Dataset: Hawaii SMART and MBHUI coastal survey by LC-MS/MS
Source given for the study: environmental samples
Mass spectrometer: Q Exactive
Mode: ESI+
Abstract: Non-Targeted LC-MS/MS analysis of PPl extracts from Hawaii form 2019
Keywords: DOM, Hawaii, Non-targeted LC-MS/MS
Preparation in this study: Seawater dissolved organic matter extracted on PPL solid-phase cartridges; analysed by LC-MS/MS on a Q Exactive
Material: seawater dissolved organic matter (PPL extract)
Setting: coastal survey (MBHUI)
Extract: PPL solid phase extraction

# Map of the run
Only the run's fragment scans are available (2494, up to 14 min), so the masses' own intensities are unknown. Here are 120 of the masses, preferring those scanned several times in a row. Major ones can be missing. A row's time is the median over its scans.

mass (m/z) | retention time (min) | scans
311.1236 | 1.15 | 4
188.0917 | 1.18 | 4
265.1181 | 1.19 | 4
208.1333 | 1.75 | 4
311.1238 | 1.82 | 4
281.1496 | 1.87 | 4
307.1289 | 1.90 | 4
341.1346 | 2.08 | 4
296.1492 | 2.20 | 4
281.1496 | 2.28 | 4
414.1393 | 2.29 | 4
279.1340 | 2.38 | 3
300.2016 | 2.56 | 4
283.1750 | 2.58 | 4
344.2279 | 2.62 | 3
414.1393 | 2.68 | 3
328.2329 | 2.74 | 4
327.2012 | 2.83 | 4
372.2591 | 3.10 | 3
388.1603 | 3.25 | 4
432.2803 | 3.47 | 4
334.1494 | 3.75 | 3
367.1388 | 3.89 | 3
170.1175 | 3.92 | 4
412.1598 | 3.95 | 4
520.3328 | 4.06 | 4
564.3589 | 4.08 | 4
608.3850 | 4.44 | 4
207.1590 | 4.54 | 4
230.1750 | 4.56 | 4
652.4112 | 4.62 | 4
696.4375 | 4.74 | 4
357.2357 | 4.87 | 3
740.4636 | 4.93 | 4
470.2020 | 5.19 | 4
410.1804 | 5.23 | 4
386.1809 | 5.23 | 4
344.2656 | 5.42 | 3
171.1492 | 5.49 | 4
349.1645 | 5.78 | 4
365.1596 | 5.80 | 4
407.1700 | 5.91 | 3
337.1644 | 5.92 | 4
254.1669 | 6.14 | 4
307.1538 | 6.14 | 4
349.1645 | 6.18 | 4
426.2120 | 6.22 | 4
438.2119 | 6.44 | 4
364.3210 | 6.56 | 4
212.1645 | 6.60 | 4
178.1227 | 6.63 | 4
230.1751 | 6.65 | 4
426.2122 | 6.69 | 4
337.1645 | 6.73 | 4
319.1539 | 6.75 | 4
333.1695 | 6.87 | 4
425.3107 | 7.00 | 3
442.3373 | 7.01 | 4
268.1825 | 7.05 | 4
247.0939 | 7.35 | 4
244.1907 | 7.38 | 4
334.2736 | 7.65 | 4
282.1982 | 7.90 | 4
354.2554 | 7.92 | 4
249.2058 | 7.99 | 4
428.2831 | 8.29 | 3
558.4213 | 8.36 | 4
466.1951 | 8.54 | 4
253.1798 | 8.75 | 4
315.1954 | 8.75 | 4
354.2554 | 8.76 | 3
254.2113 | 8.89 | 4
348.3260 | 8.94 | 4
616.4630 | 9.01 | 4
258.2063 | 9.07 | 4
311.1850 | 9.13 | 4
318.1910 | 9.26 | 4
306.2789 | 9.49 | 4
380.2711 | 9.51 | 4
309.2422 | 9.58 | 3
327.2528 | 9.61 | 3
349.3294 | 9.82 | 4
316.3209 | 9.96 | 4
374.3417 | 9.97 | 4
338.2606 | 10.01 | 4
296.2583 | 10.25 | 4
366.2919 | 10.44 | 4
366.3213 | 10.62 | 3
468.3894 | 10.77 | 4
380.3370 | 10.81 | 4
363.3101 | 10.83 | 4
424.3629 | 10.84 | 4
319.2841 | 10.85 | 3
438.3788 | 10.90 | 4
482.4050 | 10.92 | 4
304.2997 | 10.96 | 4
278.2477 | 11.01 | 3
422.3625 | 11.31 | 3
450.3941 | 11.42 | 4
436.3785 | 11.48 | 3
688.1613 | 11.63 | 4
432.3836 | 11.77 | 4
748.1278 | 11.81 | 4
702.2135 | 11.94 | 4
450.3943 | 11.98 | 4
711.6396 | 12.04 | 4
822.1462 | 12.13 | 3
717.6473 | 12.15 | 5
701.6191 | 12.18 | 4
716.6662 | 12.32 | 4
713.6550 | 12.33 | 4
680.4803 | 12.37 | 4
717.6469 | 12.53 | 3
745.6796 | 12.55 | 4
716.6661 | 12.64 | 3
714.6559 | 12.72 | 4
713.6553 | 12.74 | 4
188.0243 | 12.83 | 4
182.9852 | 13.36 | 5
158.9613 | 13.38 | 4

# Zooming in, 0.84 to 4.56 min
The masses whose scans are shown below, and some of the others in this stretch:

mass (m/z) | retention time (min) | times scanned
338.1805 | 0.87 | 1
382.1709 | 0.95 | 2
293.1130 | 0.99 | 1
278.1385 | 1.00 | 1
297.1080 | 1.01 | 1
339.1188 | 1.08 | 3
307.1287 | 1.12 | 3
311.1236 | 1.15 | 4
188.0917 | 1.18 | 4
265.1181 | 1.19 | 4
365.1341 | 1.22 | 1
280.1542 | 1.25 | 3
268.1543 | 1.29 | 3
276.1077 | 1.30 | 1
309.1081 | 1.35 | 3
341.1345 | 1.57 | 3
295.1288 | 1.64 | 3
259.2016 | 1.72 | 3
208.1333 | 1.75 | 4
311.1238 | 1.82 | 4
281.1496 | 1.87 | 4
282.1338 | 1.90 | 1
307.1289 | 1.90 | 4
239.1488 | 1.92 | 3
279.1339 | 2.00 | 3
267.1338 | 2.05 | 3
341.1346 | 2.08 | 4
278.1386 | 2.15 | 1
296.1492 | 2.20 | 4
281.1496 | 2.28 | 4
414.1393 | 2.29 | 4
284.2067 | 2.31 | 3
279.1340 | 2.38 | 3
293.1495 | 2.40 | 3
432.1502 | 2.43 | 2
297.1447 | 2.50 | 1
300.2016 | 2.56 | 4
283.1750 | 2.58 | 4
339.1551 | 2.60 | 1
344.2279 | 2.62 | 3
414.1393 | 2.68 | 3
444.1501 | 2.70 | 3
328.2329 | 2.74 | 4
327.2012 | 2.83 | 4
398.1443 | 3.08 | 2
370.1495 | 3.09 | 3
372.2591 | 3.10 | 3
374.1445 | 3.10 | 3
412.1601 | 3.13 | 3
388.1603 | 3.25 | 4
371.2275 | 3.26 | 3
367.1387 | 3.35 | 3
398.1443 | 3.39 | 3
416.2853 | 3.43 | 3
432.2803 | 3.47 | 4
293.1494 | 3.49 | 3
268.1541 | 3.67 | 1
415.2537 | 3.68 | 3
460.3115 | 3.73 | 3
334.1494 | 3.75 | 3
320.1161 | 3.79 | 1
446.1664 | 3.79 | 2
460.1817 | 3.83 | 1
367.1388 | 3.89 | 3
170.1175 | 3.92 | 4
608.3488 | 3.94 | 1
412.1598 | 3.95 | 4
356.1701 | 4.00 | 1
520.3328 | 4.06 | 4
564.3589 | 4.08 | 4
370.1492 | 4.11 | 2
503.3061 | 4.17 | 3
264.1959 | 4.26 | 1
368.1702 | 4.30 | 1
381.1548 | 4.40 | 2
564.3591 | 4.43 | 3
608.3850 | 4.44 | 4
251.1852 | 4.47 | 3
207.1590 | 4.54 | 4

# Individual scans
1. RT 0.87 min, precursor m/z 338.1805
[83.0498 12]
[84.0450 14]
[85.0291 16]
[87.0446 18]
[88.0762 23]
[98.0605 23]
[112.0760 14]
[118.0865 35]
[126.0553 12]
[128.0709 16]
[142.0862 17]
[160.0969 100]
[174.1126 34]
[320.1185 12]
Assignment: Likely formula C14H27NO8 ([M+H]+, ion C14H28NO8+). Confidence 0.89.
Peak assignments:
83.0498 = C5H7O+
84.0450 = C4H6NO+
85.0291 = C4H5O2+
87.0446 = C4H7O2+
88.0762 = C4H10NO+
98.0605 = C5H8NO+
112.0760 = C6H10NO+
118.0865 = C5H12NO2+
126.0553 = C6H8NO2+
128.0709 = C6H10NO2+
142.0862 = C7H12NO2+
160.0969 = C7H14NO3+
174.1126 = C8H16NO3+

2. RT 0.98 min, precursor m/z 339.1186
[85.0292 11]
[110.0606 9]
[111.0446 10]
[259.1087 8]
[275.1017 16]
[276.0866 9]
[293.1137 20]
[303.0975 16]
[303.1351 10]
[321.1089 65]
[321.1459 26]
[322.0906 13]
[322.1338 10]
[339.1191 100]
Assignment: Ion formula C15H19N2O7+; adduct and structure open. Confidence 0.97.
Peak assignments:
85.0292 = C4H5O2+
110.0606 = C6H8NO+
111.0446 = C6H7O2+
259.1087 = C14H15N2O3+ loss of CH4O4
275.1017 = C11H17NO7+•
276.0866 = C14H14NO5+ loss of CH5NO2
293.1137 = C14H17N2O5+ loss of CH2O2
303.0975 = C15H15N2O5+ loss of 2 H2O
321.1089 = C15H17N2O6+ loss of H2O
339.1191 = C15H19N2O7+ (precursor)

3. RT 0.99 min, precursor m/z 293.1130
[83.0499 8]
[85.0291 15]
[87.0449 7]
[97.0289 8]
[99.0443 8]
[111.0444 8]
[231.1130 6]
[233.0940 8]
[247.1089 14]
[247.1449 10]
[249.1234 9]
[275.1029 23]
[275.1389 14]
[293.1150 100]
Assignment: Best ion formula, uncertain: C14H17N2O5+. Confidence 0.68.
Peak assignments:
83.0499 = C5H7O+
85.0291 = C4H5O2+
87.0449 = C4H7O2+
97.0289 = C5H5O2+
99.0443 = C5H7O2+
111.0444 = C6H7O2+
231.1130 = C13H15N2O2+ loss of CH2O3
247.1089 = C13H15N2O3+ loss of CH2O2
249.1234 = C13H17N2O3+ loss of CO2
275.1029 = C14H15N2O4+ loss of H2O
293.1150 = C14H17N2O5+ (precursor)

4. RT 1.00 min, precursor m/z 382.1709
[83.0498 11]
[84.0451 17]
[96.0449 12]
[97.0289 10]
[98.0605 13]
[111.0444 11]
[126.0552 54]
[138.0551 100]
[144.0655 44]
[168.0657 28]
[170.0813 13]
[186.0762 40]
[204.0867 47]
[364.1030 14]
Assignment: Likely formula C15H27NO10 ([M+H]+, ion C15H28NO10+). Confidence 0.98. Likely class: Organooxygen compounds.
Peak assignments:
83.0498 = C5H7O+
84.0451 = C4H6NO+
96.0449 = C5H6NO+
97.0289 = C5H5O2+
98.0605 = C5H8NO+
111.0444 = C6H7O2+
126.0552 = C6H8NO2+
138.0551 = C7H8NO2+
144.0655 = C6H10NO3+
168.0657 = C8H10NO3+
170.0813 = C8H12NO3+
186.0762 = C8H12NO4+
204.0867 = C8H14NO5+

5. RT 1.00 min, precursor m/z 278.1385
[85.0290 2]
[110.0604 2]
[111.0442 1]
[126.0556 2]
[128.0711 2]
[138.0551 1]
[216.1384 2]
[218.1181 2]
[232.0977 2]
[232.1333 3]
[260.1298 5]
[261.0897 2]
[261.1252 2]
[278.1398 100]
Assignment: Ion formula C15H20NO4+; adduct and structure open. Confidence 0.98.
Peak assignments:
85.0290 = C4H5O2+
110.0604 = C6H8NO+
111.0442 = C6H7O2+
126.0556 = C6H8NO2+
128.0711 = C6H10NO2+
138.0551 = C7H8NO2+
216.1384 = C14H18NO+ loss of CH2O3
218.1181 = C13H16NO2+ loss of C2H4O2
232.0977 = C13H14NO3+ loss of C2H6O
232.1333 = C14H18NO2+ loss of CH2O2
260.1298 = C15H18NO3+ loss of H2O
278.1398 = C15H20NO4+ (precursor)

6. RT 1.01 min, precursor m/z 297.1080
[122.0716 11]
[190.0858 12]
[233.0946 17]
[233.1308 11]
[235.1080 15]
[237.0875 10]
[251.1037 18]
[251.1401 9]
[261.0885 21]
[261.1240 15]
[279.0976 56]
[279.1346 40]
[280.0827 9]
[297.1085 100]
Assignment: Ion formula C13H17N2O6+; adduct and structure open. Confidence 1.00.
Peak assignments:
235.1080 = C12H15N2O3+ loss of CH2O3
237.0875 = C11H13N2O4+ loss of C2H4O2
251.1037 = C12H15N2O4+ loss of CH2O2
261.0885 = C13H13N2O4+ loss of 2 H2O
279.0976 = C13H15N2O5+ loss of H2O
280.0827 = C13H14NO6+ loss of NH3
297.1085 = C13H17N2O6+ (precursor)

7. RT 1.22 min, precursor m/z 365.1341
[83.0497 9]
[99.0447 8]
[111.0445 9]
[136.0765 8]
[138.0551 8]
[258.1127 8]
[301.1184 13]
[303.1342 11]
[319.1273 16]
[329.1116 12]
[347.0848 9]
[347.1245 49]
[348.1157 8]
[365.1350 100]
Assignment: Likely formula C17H20N2O7 ([M+H]+, ion C17H21N2O7+). Confidence 0.82.
Peak assignments:
83.0497 = C5H7O+
99.0447 = C5H7O2+
111.0445 = C6H7O2+
136.0765 = C8H10NO+
138.0551 = C7H8NO2+
258.1127 = C15H16NO3+
301.1184 = C16H17N2O4+ loss of CH2O2 + H2O
303.1342 = C16H19N2O4+ loss of CH2O3
347.1245 = C17H19N2O6+ loss of H2O
365.1350 = C17H21N2O7+ (precursor)

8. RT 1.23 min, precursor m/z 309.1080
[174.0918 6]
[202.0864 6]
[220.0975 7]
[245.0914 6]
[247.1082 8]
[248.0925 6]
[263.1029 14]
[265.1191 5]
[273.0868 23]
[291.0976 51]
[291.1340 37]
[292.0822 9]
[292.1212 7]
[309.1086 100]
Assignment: Ion formula C14H17N2O6+; adduct and structure open. Confidence 1.00.
Peak assignments:
174.0918 = C11H12NO+
202.0864 = C12H12NO2+
220.0975 = C12H14NO3+ loss of C2H3NO3
247.1082 = C13H15N2O3+ loss of CH2O3
248.0925 = C13H14NO4+ loss of CH3NO2
263.1029 = C13H15N2O4+ loss of CH2O2
265.1191 = C13H17N2O4+ loss of CO2
291.0976 = C14H15N2O5+ loss of H2O
292.0822 = C14H14NO6+ loss of NH3
309.1086 = C14H17N2O6+ (precursor)

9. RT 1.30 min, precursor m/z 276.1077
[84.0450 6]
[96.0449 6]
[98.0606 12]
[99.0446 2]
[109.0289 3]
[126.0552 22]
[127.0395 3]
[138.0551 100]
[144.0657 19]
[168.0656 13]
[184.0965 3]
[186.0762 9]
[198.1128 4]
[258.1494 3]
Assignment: Ion formula C11H18NO7+; adduct and structure open. Confidence 1.00. Likely class: Organooxygen compounds.
Peak assignments:
84.0450 = C4H6NO+
96.0449 = C5H6NO+
98.0606 = C5H8NO+
126.0552 = C6H8NO2+
138.0551 = C7H8NO2+
144.0657 = C6H10NO3+
168.0656 = C8H10NO3+
186.0762 = C8H12NO4+ loss of C3H6O3
198.1128 = C10H16NO3+ loss of CH2O4

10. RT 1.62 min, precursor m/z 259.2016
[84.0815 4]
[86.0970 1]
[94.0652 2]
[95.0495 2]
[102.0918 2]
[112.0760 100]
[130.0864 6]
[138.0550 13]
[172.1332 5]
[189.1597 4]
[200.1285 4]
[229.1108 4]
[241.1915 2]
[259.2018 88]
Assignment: Ion formula C13H27N2O3+; adduct and structure open. Confidence 0.98.
Peak assignments:
112.0760 = C6H10NO+
130.0864 = C6H12NO2+
138.0550 = C7H8NO2+
172.1332 = C9H18NO2+ loss of C4H9NO
259.2018 = C13H27N2O3+ (precursor)

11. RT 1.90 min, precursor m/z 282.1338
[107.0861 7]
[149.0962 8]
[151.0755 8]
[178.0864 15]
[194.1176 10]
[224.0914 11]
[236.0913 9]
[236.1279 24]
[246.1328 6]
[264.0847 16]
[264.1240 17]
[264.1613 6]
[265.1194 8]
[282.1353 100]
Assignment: Likely formula C14H19NO5 ([M+H]+, ion C14H20NO5+). Confidence 0.92.
Peak assignments:
107.0861 = C8H11+
149.0962 = C10H13O+
151.0755 = C9H11O2+
178.0864 = C10H12NO2+
194.1176 = C11H16NO2+ loss of C3H4O3
236.1279 = C13H18NO3+ loss of CH2O2
264.1240 = C14H18NO4+ loss of H2O
282.1353 = C14H20NO5+ (precursor)

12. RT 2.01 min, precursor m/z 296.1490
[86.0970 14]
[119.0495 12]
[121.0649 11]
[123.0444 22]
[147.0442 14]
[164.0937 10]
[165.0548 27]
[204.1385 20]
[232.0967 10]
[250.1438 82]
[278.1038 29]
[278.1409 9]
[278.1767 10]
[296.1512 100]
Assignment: Likely formula C15H21NO5 ([M+H]+, ion C15H22NO5+). Confidence 0.98. Likely class: Carboxylic acids and derivatives.
Ranked candidates for C15H21NO5 [M+H]+:
0.11 CC(C)CC(NC(Cc1ccc(O)cc1)C(=O)O)C(=O)O
0.89 none of these
Peak assignments:
86.0970 = C5H12N+
119.0495 = C8H7O+
121.0649 = C8H9O+
123.0444 = C7H7O2+
147.0442 = C9H7O2+
165.0548 = C9H9O3+
204.1385 = C13H18NO+ loss of C2H4O4
232.0967 = C13H14NO3+
250.1438 = C14H20NO3+ loss of CH2O2
296.1512 = C15H22NO5+ (precursor)

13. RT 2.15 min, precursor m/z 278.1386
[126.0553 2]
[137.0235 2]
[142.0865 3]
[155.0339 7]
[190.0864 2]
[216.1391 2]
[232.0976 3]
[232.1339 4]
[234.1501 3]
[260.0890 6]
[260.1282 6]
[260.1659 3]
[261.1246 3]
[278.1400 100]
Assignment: Ion formula C15H20NO4+; adduct and structure open. Confidence 0.99.
Peak assignments:
126.0553 = C6H8NO2+
137.0235 = C7H5O3+
142.0865 = C7H12NO2+
155.0339 = C7H7O4+
190.0864 = C11H12NO2+ loss of C4H8O2
216.1391 = C14H18NO+ loss of CH2O3
232.0976 = C13H14NO3+ loss of C2H6O
232.1339 = C14H18NO2+ loss of CH2O2
234.1501 = C14H20NO2+ loss of CO2
260.1282 = C15H18NO3+ loss of H2O
278.1400 = C15H20NO4+ (precursor)

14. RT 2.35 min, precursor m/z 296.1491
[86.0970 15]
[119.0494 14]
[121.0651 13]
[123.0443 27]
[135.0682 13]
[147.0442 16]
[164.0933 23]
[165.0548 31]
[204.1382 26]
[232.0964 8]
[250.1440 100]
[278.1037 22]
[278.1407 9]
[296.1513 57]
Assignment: Likely formula C15H21NO5 ([M+H]+, ion C15H22NO5+). Confidence 0.99.
Ranked candidates for C15H21NO5 [M+H]+:
0.11 CC(C)CC(NC(Cc1ccc(O)cc1)C(=O)O)C(=O)O
0.89 none of these
Peak assignments:
86.0970 = C5H12N+
119.0494 = C8H7O+
121.0651 = C8H9O+
123.0443 = C7H7O2+
135.0682 = C8H9NO+•
147.0442 = C9H7O2+
165.0548 = C9H9O3+
204.1382 = C13H18NO+ loss of C2H4O4
250.1440 = C14H20NO3+ loss of CH2O2
296.1513 = C15H22NO5+ (precursor)

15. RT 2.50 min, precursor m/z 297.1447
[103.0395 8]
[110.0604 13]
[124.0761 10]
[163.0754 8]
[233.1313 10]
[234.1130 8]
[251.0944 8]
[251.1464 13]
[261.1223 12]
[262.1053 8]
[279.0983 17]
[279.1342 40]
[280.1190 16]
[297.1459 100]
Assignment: Ion formula C14H21N2O5+; adduct and structure open. Confidence 0.99.
Peak assignments:
103.0395 = C4H7O3+
110.0604 = C6H8NO+
124.0761 = C7H10NO+
163.0754 = C10H11O2+
234.1130 = C13H16NO3+ loss of CH5NO2
279.1342 = C14H19N2O4+ loss of H2O
280.1190 = C14H18NO5+ loss of NH3
297.1459 = C14H21N2O5+ (precursor)

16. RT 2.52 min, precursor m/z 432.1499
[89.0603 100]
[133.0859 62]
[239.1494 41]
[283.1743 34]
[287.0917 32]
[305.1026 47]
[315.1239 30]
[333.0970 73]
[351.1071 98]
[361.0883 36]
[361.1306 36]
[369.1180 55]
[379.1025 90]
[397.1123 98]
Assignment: Likely formula C18H22O11 ([M+NH4]+, ion C18H26NO11+). Confidence 0.93.
Peak assignments:
89.0603 = C4H9O2+
133.0859 = C6H13O3+
287.0917 = C16H15O5+
305.1026 = C16H17O6+
333.0970 = C17H17O7+
379.1025 = C18H19O9+ loss of 2 H2O + NH3

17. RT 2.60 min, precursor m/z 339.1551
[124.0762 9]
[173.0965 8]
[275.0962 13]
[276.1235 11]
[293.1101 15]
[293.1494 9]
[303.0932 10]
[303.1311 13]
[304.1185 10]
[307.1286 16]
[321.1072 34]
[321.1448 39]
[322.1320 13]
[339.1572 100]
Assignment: Ion formula C16H23N2O6+; adduct and structure open. Confidence 0.94.
Ranked candidates for C16H22N2O6 [M+H]+:
0.13 Pyriferine b, C=C1CCC(OC)C(=O)C1=C(O)C1(C)NC(=O)CCC(N)C(=O)O1
0.87 none of these
Peak assignments:
124.0762 = C7H10NO+
173.0965 = C12H13O+
276.1235 = C15H18NO4+ loss of CH5NO2
304.1185 = C16H18NO5+ loss of H2O + NH3
321.1448 = C16H21N2O5+ loss of H2O
339.1572 = C16H23N2O6+ (precursor)

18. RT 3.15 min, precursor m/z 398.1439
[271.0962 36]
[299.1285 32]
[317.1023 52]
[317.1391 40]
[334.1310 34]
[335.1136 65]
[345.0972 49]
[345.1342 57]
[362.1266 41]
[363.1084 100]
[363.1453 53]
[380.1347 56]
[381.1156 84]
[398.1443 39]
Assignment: Ion formula C18H24NO9+; adduct and structure open. Confidence 0.95.
Peak assignments:
317.1023 = C17H17O6+
335.1136 = C17H19O7+ loss of CH5NO2
345.0972 = C18H17O7+ loss of 2 H2O + NH3
363.1084 = C18H19O8+ loss of H2O + NH3
380.1347 = C18H22NO8+ loss of H2O
398.1443 = C18H24NO9+ (precursor)

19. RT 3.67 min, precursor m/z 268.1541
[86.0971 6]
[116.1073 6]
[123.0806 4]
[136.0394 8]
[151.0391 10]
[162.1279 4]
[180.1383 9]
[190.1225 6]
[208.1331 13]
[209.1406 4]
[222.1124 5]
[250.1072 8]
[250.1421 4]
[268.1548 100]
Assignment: Ion formula C14H22NO4+; adduct and structure open. Confidence 0.99.
Peak assignments:
86.0971 = C5H12N+
116.1073 = C6H14NO+
123.0806 = C8H11O+
136.0394 = C7H6NO2+
151.0391 = C8H7O3+
162.1279 = C11H16N+
180.1383 = C11H18NO+ loss of C3H4O3
190.1225 = C12H16NO+ loss of C2H6O3
208.1331 = C12H18NO2+ loss of C2H4O2
222.1124 = C12H16NO3+ loss of C2H6O
268.1548 = C14H22NO4+ (precursor)

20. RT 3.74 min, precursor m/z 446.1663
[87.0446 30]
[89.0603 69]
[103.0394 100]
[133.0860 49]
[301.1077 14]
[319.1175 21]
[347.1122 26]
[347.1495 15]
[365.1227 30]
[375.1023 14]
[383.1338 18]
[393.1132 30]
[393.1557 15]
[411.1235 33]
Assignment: Likely formula C19H24O11 ([M+NH4]+, ion C19H28NO11+). Confidence 0.91.
Peak assignments:
87.0446 = C4H7O2+
89.0603 = C4H9O2+
103.0394 = C4H7O3+
133.0860 = C6H13O3+
301.1077 = C17H17O5+
383.1338 = C18H23O9+ loss of CH5NO2

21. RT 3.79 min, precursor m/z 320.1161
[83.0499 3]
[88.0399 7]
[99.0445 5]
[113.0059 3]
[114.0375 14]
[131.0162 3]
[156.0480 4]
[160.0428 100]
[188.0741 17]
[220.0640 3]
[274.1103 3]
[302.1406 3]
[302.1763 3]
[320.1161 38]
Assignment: Ion formula C13H22NO6S+; adduct and structure open. Confidence 0.99. Likely class: Carboxylic acids and derivatives.
Peak assignments:
88.0399 = C3H6NO2+
99.0445 = C5H7O2+
114.0375 = C5H8NS+
156.0480 = C7H10NOS+
160.0428 = C6H10NO2S+
188.0741 = C8H14NO2S+
320.1161 = C13H22NO6S+ (precursor)

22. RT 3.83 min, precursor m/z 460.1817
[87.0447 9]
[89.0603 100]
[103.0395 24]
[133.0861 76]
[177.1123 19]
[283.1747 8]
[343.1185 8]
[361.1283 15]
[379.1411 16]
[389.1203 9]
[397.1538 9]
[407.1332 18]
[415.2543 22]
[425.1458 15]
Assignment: Likely formula C20H26O11 ([M+NH4]+, ion C20H30NO11+). Confidence 0.94.
Ranked candidates for C20H26O11 [M+NH4]+:
0.09 Yadanziolide B, CC1=CC(=O)C(O)C2(C)C1C(O)C1OC(=O)C(O)C3(O)C4(CO)OCC13C2C(O)C4O
0.05 Pasakbumin D, CC1=CC(=O)C(O)C2(C)C1CC1OC(=O)C(O)C3(O)C(O)(CO)C(O)C4(O)OCC13C42
0.86 none of these
Peak assignments:
87.0447 = C4H7O2+
89.0603 = C4H9O2+
103.0395 = C4H7O3+
133.0861 = C6H13O3+
177.1123 = C8H17O4+
343.1185 = C19H19O6+
361.1283 = C19H21O7+
379.1411 = C19H23O8+
425.1458 = C20H25O10+ loss of H2O + NH3

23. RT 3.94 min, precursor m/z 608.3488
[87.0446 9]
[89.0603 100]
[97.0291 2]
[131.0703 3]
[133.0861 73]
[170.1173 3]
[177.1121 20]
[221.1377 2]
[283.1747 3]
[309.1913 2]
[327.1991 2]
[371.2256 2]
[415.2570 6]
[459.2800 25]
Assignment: Likely formula C25H50O15 ([M+NH4]+, ion C25H54NO15+). Confidence 0.93. Likely class: Organooxygen compounds.
Ranked candidates for C25H50O15 [M+NH4]+:
0.13 OCCOCCOCCOCCOCCOCCOCCOCCOCCOCCOC1OCC(O)C(O)C1O (in silico)
0.06 OCCOCCOCCOCCOCCOCCOCCOCCOCCOCCOC1OC(CO)C(O)C1O (in silico)
0.04 O=C(O)OCCOCCOCCOCCOCCOCCOCCOCCOCCOCCOCCOCCO
0.77 none of these
Peak assignments:
87.0446 = C4H7O2+
89.0603 = C4H9O2+
133.0861 = C6H13O3+
177.1121 = C8H17O4+

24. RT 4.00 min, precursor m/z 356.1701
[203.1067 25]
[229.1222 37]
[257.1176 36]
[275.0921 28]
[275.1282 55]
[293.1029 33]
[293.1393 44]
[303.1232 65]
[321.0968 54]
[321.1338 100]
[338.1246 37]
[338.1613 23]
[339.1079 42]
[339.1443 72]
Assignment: Ion formula C17H26NO7+; adduct and structure open. Confidence 1.00.
Peak assignments:
203.1067 = C13H15O2+
229.1222 = C15H17O2+
257.1176 = C16H17O3+
275.0921 = C15H15O5+
275.1282 = C16H19O4+
293.1029 = C15H17O6+
293.1393 = C16H21O5+ loss of CH5NO2
303.1232 = C17H19O5+ loss of 2 H2O + NH3
321.1338 = C17H21O6+ loss of H2O + NH3
338.1613 = C17H24NO6+ loss of H2O
339.1443 = C17H23O7+ loss of NH3

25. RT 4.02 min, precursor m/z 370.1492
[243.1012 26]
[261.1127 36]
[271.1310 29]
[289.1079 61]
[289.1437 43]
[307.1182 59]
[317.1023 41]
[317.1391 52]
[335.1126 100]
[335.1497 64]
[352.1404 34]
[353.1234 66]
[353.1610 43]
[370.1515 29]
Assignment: Ion formula C17H24NO8+; adduct and structure open. Confidence 0.99.
Peak assignments:
261.1127 = C15H17O4+
289.1079 = C16H17O5+
307.1182 = C16H19O6+ loss of CH5NO2
317.1023 = C17H17O6+ loss of 2 H2O + NH3
335.1126 = C17H19O7+ loss of H2O + NH3
352.1404 = C17H22NO7+ loss of H2O
353.1234 = C17H21O8+ loss of NH3
370.1515 = C17H24NO8+ (precursor)

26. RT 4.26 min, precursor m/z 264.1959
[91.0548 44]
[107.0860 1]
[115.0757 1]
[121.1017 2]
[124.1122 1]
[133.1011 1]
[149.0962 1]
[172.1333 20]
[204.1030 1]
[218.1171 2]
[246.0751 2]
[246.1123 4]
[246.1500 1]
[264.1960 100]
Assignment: Ion formula C16H26NO2+; adduct and structure open. Confidence 1.00.
Peak assignments:
91.0548 = C7H7+
172.1333 = C9H18NO2+ loss of C7H8
264.1960 = C16H26NO2+ (precursor)

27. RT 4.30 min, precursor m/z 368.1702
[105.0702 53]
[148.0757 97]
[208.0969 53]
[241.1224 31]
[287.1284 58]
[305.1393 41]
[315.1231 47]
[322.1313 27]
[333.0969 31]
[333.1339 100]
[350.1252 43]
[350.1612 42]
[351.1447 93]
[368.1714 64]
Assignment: Ion formula C18H26NO7+; adduct and structure open. Confidence 1.00.
Peak assignments:
105.0702 = C8H9+
208.0969 = C11H14NO3+
241.1224 = C16H17O2+
287.1284 = C17H19O4+
305.1393 = C17H21O5+ loss of CH5NO2
315.1231 = C18H19O5+ loss of 2 H2O + NH3
333.1339 = C18H21O6+ loss of H2O + NH3
350.1612 = C18H24NO6+ loss of H2O
351.1447 = C18H23O7+ loss of NH3
368.1714 = C18H26NO7+ (precursor)

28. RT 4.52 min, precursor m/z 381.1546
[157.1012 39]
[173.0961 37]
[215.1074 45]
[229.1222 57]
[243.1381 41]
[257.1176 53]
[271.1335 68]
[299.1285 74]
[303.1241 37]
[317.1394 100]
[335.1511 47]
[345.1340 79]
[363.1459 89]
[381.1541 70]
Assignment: Ion formula C19H25O8+; adduct and structure open. Confidence 1.00.
Peak assignments:
157.1012 = C12H13+
173.0961 = C12H13O+
215.1074 = C14H15O2+
229.1222 = C15H17O2+
243.1381 = C16H19O2+
257.1176 = C16H17O3+
271.1335 = C17H19O3+
299.1285 = C18H19O4+
303.1241 = C17H19O5+ loss of C2H6O3
317.1394 = C18H21O5+ loss of CH2O2 + H2O
345.1340 = C19H21O6+ loss of 2 H2O
363.1459 = C19H23O7+ loss of H2O
381.1541 = C19H25O8+ (precursor)

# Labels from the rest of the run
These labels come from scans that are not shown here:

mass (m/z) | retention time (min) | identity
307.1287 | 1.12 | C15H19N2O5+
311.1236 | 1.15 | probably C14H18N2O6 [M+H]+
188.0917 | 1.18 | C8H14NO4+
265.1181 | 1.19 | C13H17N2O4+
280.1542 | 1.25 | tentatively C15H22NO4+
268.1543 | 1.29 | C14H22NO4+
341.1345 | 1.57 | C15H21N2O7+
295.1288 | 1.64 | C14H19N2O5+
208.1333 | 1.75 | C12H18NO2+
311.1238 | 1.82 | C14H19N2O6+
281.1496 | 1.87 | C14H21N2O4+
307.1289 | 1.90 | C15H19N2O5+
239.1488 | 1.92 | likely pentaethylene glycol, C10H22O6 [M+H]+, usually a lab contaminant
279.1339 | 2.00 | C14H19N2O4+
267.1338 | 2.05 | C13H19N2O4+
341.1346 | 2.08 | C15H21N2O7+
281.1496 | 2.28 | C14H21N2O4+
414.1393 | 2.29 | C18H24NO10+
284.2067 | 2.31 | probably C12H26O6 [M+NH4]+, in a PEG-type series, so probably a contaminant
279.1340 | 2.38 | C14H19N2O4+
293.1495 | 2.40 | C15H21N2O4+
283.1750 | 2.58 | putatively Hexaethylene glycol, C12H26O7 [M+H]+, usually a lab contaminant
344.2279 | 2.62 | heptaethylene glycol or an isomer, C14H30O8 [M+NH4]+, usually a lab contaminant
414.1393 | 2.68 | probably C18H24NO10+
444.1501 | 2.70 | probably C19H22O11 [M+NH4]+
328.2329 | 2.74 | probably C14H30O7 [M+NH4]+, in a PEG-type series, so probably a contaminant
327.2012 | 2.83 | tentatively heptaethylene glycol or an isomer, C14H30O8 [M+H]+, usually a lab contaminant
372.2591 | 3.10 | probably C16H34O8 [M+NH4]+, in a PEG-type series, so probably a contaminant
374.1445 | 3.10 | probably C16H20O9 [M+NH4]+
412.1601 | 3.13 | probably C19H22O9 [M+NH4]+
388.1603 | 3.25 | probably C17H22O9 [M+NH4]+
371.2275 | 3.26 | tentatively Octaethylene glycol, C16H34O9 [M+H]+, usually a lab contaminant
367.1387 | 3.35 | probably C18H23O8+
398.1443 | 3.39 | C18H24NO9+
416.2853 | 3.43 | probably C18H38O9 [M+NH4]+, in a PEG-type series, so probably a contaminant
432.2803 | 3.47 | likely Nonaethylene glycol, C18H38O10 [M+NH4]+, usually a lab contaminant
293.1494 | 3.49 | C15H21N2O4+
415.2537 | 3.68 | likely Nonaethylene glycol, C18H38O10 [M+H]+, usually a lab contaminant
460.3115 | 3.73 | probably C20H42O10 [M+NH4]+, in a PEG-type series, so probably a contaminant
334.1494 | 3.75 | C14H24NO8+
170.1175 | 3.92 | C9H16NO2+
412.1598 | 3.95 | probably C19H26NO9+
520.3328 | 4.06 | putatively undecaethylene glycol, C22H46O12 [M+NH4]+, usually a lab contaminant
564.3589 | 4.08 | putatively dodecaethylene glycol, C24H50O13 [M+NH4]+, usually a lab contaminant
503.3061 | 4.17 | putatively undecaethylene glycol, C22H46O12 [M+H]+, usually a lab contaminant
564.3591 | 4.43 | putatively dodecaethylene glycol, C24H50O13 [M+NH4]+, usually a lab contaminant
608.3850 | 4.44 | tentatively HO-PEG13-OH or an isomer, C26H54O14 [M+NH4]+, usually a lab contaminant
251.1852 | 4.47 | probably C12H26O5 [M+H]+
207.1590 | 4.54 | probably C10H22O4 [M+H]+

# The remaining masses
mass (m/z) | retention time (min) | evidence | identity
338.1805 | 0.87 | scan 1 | probably C14H27NO8 [M+H]+
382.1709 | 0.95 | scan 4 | probably C15H27NO10 [M+H]+
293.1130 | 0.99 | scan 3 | tentatively C14H17N2O5+
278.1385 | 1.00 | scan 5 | C15H20NO4+
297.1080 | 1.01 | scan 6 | C13H17N2O6+
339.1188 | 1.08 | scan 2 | C15H19N2O7+
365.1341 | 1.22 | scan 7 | probably C17H20N2O7 [M+H]+
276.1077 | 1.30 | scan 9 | C11H18NO7+
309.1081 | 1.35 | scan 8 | C14H17N2O6+
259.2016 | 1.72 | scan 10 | C13H27N2O3+
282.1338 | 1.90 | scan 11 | probably C14H19NO5 [M+H]+
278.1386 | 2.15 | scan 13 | C15H20NO4+
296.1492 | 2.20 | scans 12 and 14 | probably C15H21NO5 [M+H]+
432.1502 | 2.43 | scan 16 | probably C18H22O11 [M+NH4]+
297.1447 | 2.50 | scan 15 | C14H21N2O5+
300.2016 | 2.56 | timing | probably [M+NH4]+ of the molecule that gives 283.1750 (putatively Hexaethylene glycol), usually a lab contaminant
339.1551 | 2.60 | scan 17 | C16H23N2O6+
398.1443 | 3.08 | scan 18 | C18H24NO9+
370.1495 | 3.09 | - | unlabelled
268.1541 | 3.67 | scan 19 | C14H22NO4+
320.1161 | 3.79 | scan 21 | C13H22NO6S+
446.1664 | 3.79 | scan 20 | probably C19H24O11 [M+NH4]+
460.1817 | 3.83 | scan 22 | probably C20H26O11 [M+NH4]+
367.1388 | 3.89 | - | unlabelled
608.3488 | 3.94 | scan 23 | probably C25H50O15 [M+NH4]+
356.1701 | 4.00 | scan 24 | C17H26NO7+
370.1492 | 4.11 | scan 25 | C17H24NO8+
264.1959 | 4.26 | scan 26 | C16H26NO2+
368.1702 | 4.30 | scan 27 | C18H26NO7+
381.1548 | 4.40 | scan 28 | C19H25O8+

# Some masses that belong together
- At 2.58 min, 2 masses probably come from one molecule, putatively Hexaethylene glycol (C12H26O7), usually a lab contaminant: 283.1750 [M+H]+ and 300.2016 [M+NH4]+.